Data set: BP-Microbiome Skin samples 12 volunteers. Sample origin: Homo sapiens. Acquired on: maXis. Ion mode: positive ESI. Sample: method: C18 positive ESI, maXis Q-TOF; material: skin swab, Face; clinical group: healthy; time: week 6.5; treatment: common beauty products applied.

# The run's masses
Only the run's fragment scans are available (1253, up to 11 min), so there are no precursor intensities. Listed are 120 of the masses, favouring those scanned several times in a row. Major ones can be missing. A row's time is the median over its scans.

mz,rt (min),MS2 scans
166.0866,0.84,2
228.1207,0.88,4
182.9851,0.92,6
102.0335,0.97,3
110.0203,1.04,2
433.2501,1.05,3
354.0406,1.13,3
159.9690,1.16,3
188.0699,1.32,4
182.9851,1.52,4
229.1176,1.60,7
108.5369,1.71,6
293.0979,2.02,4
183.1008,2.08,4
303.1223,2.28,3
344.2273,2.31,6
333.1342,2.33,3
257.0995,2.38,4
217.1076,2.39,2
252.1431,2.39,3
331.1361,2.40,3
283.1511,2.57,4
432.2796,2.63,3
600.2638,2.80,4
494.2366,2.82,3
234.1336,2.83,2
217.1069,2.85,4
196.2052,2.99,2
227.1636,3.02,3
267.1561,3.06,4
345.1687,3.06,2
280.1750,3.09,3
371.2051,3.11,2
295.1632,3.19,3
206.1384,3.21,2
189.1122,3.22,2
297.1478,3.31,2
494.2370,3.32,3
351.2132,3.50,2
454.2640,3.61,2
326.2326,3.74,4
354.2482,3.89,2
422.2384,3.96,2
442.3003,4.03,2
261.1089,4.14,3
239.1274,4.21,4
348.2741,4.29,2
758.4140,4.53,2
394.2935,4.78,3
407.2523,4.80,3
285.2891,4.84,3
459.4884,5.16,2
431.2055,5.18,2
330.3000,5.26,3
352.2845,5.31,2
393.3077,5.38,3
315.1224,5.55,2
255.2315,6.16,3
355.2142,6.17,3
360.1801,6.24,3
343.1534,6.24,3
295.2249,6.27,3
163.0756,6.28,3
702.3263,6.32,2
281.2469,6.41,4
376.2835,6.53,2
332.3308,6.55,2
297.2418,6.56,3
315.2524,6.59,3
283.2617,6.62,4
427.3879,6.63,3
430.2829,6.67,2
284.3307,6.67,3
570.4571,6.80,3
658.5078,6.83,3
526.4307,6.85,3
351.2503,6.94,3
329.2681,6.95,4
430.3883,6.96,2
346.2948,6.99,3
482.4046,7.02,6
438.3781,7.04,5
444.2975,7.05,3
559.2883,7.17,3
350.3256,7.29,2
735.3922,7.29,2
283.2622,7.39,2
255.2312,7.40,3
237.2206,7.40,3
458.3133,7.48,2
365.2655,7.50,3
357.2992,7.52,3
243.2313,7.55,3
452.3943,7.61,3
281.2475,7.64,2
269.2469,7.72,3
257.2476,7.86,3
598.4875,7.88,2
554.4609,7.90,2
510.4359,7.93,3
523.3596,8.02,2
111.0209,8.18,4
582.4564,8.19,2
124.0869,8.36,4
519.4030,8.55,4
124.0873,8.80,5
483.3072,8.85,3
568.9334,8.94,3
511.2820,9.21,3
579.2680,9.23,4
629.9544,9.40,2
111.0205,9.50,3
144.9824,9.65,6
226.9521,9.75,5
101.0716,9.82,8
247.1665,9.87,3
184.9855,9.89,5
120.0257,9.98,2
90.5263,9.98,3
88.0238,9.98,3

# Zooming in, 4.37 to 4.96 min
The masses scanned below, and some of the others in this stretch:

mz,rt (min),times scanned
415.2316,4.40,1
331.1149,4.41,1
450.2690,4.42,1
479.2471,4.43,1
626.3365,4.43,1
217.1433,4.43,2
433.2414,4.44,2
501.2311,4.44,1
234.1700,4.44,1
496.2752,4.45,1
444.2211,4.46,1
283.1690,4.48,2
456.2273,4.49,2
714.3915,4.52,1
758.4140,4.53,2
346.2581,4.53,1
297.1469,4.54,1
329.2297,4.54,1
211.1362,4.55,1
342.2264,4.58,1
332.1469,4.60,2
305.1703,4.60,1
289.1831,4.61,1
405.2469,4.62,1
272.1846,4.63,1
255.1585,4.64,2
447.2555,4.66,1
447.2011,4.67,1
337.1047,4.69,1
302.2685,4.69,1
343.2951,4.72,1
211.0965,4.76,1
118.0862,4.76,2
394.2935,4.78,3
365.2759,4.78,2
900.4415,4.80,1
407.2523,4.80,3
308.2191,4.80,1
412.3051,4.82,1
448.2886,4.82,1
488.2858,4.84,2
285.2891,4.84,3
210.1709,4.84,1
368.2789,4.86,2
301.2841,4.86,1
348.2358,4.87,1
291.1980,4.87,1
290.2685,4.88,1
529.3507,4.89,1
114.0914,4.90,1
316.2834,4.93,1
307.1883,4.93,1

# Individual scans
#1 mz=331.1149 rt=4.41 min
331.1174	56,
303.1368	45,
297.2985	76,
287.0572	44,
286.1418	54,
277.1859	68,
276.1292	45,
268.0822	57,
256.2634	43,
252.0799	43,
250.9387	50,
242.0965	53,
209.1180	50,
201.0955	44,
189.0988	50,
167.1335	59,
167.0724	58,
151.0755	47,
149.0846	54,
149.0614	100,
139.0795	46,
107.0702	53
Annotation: By mass alone: 107.0702 C4H11O3+. No confident formula. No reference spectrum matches.

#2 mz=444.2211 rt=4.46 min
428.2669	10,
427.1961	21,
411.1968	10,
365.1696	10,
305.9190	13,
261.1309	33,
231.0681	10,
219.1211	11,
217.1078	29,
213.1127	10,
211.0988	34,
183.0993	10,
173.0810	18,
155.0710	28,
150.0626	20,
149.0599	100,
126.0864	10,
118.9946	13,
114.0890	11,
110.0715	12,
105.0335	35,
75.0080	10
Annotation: Mass differences fit NH3 to 427.1961. By mass alone: 75.0080 C2H3O3+. No confident formula. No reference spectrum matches.

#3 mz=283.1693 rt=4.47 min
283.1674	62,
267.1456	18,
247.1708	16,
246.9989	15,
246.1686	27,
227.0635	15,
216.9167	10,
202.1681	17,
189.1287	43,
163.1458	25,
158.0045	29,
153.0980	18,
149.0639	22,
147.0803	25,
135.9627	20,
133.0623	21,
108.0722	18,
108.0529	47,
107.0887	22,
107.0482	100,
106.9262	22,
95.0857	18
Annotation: Likely formula C19H22O2 ([M+H]+, ion C19H23O2+). Some main peaks are unassigned, so the spectrum may be mixed.

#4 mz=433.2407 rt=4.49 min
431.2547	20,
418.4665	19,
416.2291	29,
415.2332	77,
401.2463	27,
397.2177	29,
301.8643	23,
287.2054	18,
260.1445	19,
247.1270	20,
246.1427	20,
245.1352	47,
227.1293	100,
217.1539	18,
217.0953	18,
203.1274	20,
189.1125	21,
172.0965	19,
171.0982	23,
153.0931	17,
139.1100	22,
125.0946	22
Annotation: Tentative composition C21H37O9+. A better scan would help confirm this. Some main peaks are unassigned, so the spectrum may be mixed.

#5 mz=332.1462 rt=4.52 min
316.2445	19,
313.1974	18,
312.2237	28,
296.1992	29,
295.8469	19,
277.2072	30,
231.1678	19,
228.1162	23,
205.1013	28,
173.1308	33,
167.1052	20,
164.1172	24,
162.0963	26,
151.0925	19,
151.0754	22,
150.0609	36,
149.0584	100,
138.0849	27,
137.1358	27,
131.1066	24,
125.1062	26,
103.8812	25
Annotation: Tentative composition C18H22NO5+. A better scan would help confirm this.

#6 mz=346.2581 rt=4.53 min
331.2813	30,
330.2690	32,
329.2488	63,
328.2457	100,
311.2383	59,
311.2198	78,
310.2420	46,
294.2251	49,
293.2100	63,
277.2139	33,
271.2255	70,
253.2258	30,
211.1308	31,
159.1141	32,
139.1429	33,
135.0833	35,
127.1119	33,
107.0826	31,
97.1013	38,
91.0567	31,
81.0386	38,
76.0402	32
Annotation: Tentative composition C18H36NO5+. Some main peaks are unassigned, so the spectrum may be mixed.

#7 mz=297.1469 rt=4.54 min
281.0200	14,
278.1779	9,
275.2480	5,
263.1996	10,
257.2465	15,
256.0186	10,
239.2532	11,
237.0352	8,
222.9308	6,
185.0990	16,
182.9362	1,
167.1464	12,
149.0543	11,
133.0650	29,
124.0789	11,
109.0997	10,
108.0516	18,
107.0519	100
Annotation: Composition C19H21O3+; not identified further. A better scan would help confirm this. Some main peaks are unassigned, so the spectrum may be mixed.

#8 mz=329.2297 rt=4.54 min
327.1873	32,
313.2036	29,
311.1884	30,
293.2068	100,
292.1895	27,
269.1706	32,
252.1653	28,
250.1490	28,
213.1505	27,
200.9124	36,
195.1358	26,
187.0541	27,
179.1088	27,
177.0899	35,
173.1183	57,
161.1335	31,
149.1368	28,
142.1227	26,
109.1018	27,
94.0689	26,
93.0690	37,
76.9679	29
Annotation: Tentative composition C18H33O5+. A better scan would help confirm this. Some main peaks are unassigned, so the spectrum may be mixed.

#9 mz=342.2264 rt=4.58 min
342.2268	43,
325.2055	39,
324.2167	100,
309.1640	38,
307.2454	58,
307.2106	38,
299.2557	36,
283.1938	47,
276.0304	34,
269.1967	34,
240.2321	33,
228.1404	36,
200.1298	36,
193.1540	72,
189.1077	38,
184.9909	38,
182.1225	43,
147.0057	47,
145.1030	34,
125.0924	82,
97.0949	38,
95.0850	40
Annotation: Tentative composition C18H32NO5+. A better scan would help confirm this. Some main peaks are unassigned, so the spectrum may be mixed.

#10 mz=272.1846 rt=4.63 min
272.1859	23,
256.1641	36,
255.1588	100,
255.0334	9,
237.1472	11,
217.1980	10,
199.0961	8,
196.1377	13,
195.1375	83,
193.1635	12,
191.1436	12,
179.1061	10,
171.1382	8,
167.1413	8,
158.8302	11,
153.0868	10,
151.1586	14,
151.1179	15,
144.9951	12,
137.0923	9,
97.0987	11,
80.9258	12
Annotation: Tentative composition C14H26NO4+. A better scan would help confirm this.
Peak formulas, by exact mass:
171.1382 C10H19O2+ (C4H7NO2 lost)
179.1061 C11H15O2+
191.1436 C13H19O+
195.1375 C12H19O2+ (C2H7NO2 lost)
199.0961 C10H15O4+ (C4H11N lost)
237.1472 C14H21O3+ (H2O + NH3 lost)
255.1588 C14H23O4+ (NH3 lost)
272.1859 precursor

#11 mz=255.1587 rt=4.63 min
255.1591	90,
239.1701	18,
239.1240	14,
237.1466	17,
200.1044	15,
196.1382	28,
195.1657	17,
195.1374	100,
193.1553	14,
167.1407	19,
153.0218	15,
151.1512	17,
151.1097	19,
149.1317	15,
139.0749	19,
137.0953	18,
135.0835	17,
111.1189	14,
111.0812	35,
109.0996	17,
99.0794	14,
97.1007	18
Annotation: Tentative composition C14H23O4+. A better scan would help confirm this.

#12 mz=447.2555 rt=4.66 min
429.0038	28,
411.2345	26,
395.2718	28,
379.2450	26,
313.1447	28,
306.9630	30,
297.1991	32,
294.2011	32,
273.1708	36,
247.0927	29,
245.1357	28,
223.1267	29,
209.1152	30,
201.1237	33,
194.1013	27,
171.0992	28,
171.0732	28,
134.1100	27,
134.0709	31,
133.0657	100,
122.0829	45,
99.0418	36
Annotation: Mass differences fit 2 H2O to 411.2345. No confident formula. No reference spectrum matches.

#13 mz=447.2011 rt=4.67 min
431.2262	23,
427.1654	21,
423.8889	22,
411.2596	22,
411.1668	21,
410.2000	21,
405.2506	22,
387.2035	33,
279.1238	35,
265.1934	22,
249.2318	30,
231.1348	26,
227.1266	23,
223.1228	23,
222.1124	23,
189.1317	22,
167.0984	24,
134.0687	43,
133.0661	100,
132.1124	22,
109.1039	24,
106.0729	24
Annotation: Tentative composition C24H31O8+. A better scan would help confirm this. Some main peaks are unassigned, so the spectrum may be mixed.

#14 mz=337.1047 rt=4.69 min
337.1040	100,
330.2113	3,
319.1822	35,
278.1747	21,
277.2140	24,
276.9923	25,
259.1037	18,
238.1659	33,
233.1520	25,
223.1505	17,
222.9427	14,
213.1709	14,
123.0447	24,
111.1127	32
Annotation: Tentative composition C18H18NaO5+. Another ion of the same compound would help confirm this. Some main peaks are unassigned, so the spectrum may be mixed.

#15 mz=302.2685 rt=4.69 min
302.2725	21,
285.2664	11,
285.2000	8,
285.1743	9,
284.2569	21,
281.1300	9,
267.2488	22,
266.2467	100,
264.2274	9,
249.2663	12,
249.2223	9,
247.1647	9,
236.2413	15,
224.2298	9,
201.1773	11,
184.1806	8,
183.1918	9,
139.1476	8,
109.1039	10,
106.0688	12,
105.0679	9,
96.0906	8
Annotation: Tentative composition C17H36NO3+.
Peak formulas, by exact mass:
139.1476 C10H19+ (C7H17NO3 lost)
249.2223 C17H29O+ (2 H2O + NH3 lost)
266.2467 C17H32NO+ (2 H2O lost)
284.2569 C17H34NO2+ (H2O lost)

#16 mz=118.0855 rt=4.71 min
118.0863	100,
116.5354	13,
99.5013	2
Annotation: Tentative composition C5H12NO2+. A better scan would help confirm this.

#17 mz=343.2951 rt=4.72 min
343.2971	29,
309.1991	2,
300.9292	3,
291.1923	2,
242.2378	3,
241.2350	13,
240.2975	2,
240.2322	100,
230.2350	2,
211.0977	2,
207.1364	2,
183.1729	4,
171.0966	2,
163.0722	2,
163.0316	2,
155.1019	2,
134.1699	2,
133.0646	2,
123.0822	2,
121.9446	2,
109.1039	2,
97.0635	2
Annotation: Composition C19H39N2O3+; not identified further. Likely class: Carboxylic acids and derivatives. A better scan would help confirm this.
Peak formulas, by exact mass:
240.2322 C15H30NO+ (C4H9NO2 lost)
343.2971 precursor

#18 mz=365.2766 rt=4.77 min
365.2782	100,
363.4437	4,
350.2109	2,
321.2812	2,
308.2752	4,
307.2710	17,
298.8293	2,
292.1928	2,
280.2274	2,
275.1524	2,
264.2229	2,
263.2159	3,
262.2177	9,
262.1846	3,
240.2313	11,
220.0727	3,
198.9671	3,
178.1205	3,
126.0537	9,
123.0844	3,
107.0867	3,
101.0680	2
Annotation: Tentatively Lauramidopropyl betaine, CCCCCCCCCCCC(=O)NCCC[N+](C)(C)CC(=O)[O-] or a related isomer (C19H38N2O3, [M+Na]+).
Peak formulas, by exact mass:
107.0867 C8H11+
178.1205 C9H17NNaO+ (C10H21NO2 lost)
240.2313 C15H30NO+ (C4H8NNaO2 lost)
262.2177 C17H28NO+
280.2274 C17H30NO2+
307.2710 C17H36N2NaO+ (C2H2O2 lost)
365.2782 precursor

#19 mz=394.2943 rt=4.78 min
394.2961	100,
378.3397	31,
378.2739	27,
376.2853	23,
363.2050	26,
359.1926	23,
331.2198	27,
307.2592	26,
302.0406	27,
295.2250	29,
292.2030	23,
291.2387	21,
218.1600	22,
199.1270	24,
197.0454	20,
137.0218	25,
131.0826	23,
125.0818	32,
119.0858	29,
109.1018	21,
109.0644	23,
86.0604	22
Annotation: Tentative composition C23H40NO4+.

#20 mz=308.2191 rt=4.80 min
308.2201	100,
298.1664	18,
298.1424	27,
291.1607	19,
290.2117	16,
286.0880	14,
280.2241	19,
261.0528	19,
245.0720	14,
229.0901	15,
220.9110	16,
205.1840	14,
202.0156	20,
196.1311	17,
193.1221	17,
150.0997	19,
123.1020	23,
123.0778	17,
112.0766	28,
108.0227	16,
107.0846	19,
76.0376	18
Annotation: Tentative composition C18H30NO3+. A better scan would help confirm this. Some main peaks are unassigned, so the spectrum may be mixed.

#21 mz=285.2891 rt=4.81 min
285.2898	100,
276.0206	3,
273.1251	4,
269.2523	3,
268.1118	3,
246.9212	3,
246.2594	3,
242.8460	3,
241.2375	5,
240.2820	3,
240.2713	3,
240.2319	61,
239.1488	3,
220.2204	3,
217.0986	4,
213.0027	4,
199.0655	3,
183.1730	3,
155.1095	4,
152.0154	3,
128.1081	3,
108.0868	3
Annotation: Likely formula C17H36N2O ([M+H]+, ion C17H37N2O+). A better scan would help confirm this.
Peak formulas, by exact mass:
128.1081 C7H14NO+ (C10H23N lost)
183.1730 C12H23O+ (C5H14N2 lost)
240.2319 C15H30NO+ (C2H7N lost)
285.2898 precursor
Candidates for C17H36N2O [M+H]+, with the chance of each:
N-[2-(dimethylamino)ethyl]tridecanamide, CCCCCCCCCCCCC(=O)NCCN(C)C: 11%
N-[3-(Dimethylamino)propyl]dodecanamide, CCCCCCCCCCCC(=O)NCCCN(C)C: 7%
N-[3-(ethylamino)propyl]dodecanamide, CCCCCCCCCCCC(=O)NCCCNCC: 7%
not listed: 75%

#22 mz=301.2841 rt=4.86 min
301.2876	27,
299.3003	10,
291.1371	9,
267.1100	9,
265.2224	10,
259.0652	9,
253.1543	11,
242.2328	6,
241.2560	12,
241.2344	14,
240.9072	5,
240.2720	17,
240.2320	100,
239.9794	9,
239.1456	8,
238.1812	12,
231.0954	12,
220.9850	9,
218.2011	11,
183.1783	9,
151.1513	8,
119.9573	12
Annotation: Tentative composition C17H37N2O2+. A better scan would help confirm this.
Peak formulas, by exact mass:
240.2320 C15H30NO+ (C2H7NO lost)
301.2876 precursor
Candidates for C17H36N2O2 [M+H]+, with the chance of each:
lauramidopropyl dimethylamine oxide, CCCCCCCCCCCC(=O)NCCC[N+](C)(C)[O-]: 13%
N-[3-(2-hydroxyethylamino)propyl]dodecanamide, CCCCCCCCCCCC(=O)NCCCNCCO: 4%
not listed: 83%

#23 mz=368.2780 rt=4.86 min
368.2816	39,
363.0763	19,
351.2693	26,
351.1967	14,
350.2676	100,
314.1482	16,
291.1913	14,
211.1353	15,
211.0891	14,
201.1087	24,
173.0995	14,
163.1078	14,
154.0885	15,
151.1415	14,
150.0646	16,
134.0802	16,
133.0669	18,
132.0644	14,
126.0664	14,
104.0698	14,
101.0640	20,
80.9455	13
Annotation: Tentative composition C21H38NO4+. A better scan would help confirm this. Some main peaks are unassigned, so the spectrum may be mixed.

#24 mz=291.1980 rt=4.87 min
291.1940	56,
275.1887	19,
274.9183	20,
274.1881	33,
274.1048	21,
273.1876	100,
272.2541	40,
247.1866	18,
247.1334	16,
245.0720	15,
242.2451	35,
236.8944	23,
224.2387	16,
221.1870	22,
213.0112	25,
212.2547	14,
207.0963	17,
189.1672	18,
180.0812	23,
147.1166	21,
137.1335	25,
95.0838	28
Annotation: Tentative composition C18H27O3+. This spectrum alone may not be enough to confirm it. Some main peaks are unassigned, so the spectrum may be mixed.

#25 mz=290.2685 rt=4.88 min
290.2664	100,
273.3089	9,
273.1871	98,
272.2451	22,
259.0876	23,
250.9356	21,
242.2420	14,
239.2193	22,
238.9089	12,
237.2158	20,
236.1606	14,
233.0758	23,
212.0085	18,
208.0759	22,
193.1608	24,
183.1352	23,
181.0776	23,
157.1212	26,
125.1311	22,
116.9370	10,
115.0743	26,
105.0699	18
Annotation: Tentative composition C16H36NO3+. A better scan would help confirm this. Some main peaks are unassigned, so the spectrum may be mixed.

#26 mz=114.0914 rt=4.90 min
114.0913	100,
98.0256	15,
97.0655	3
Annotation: Composition C6H12NO+; not identified further. A better scan would help confirm this.

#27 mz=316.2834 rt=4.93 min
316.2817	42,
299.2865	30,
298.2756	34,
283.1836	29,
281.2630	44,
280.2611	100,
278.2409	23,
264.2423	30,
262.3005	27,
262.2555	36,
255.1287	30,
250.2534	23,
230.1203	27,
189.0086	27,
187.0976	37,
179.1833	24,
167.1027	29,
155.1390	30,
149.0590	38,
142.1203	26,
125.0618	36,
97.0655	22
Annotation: Tentative composition C18H38NO3+. Some main peaks are unassigned, so the spectrum may be mixed.

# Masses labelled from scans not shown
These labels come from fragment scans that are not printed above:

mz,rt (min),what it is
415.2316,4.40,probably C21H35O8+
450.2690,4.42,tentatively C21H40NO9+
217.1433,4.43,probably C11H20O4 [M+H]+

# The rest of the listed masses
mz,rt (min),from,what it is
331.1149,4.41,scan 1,unlabelled
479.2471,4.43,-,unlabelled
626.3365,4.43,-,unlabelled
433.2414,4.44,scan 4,tentatively C21H37O9+ (the spectrum may be mixed)
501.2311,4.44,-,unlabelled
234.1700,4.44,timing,probably [M+NH4]+ of the molecule that gives 217.1433 (C11H20O4)
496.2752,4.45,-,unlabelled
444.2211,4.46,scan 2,unlabelled
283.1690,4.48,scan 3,probably C19H22O2 [M+H]+ (the spectrum may be mixed)
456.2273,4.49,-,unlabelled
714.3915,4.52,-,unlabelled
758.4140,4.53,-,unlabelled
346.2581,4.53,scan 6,tentatively C18H36NO5+ (the spectrum may be mixed)
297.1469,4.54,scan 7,probably C19H21O3+ (the spectrum may be mixed)
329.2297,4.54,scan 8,tentatively C18H33O5+ (the spectrum may be mixed)
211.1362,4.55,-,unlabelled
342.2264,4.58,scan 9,tentatively C18H32NO5+ (the spectrum may be mixed)
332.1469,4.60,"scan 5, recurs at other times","tentatively C18H22NO5+ (perhaps background, or a peak's tail)"
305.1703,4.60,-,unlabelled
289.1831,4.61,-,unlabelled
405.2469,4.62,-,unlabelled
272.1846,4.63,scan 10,tentatively C14H26NO4+
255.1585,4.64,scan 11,tentatively C14H23O4+
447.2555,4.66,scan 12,unlabelled
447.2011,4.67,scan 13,tentatively C24H31O8+ (the spectrum may be mixed)
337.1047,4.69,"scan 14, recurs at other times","tentatively C18H18NaO5+ (the spectrum may be mixed) (perhaps background, or a peak's tail)"
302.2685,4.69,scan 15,tentatively C17H36NO3+
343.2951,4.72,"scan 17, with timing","probably [M+H]+ of the molecule that gives 365.2759 (tentatively Lauramidopropyl betaine or an isomer), usually a lab contaminant"
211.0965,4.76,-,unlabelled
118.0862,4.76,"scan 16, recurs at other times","tentatively C5H12NO2+ (perhaps background, or a peak's tail)"
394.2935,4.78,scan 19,tentatively C23H40NO4+
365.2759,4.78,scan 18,"tentatively Lauramidopropyl betaine or an isomer, C19H38N2O3 [M+Na]+, usually a lab contaminant"
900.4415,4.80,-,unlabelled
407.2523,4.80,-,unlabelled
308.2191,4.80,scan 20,tentatively C18H30NO3+ (the spectrum may be mixed)
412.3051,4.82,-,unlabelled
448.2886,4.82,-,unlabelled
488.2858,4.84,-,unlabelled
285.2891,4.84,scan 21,probably C17H36N2O [M+H]+
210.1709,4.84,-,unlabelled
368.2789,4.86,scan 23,tentatively C21H38NO4+ (the spectrum may be mixed)
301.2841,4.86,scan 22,tentatively C17H37N2O2+
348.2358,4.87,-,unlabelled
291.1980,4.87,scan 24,tentatively C18H27O3+ (the spectrum may be mixed)
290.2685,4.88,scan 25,tentatively C16H36NO3+ (the spectrum may be mixed)
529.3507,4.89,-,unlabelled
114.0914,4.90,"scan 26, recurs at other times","probably C6H12NO+ (perhaps background, or a peak's tail)"
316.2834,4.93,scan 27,tentatively C18H38NO3+ (the spectrum may be mixed)
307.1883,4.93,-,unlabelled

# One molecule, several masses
- At 4.43 min, 2 masses probably come from one molecule, C11H20O4: 217.1433 [M+H]+ and 234.1700 [M+NH4]+.
- At 4.78 min, 2 masses probably come from one molecule, tentatively Lauramidopropyl betaine or an isomer (C19H38N2O3), usually a lab contaminant: 365.2759 [M+Na]+ and 343.2951 [M+H]+.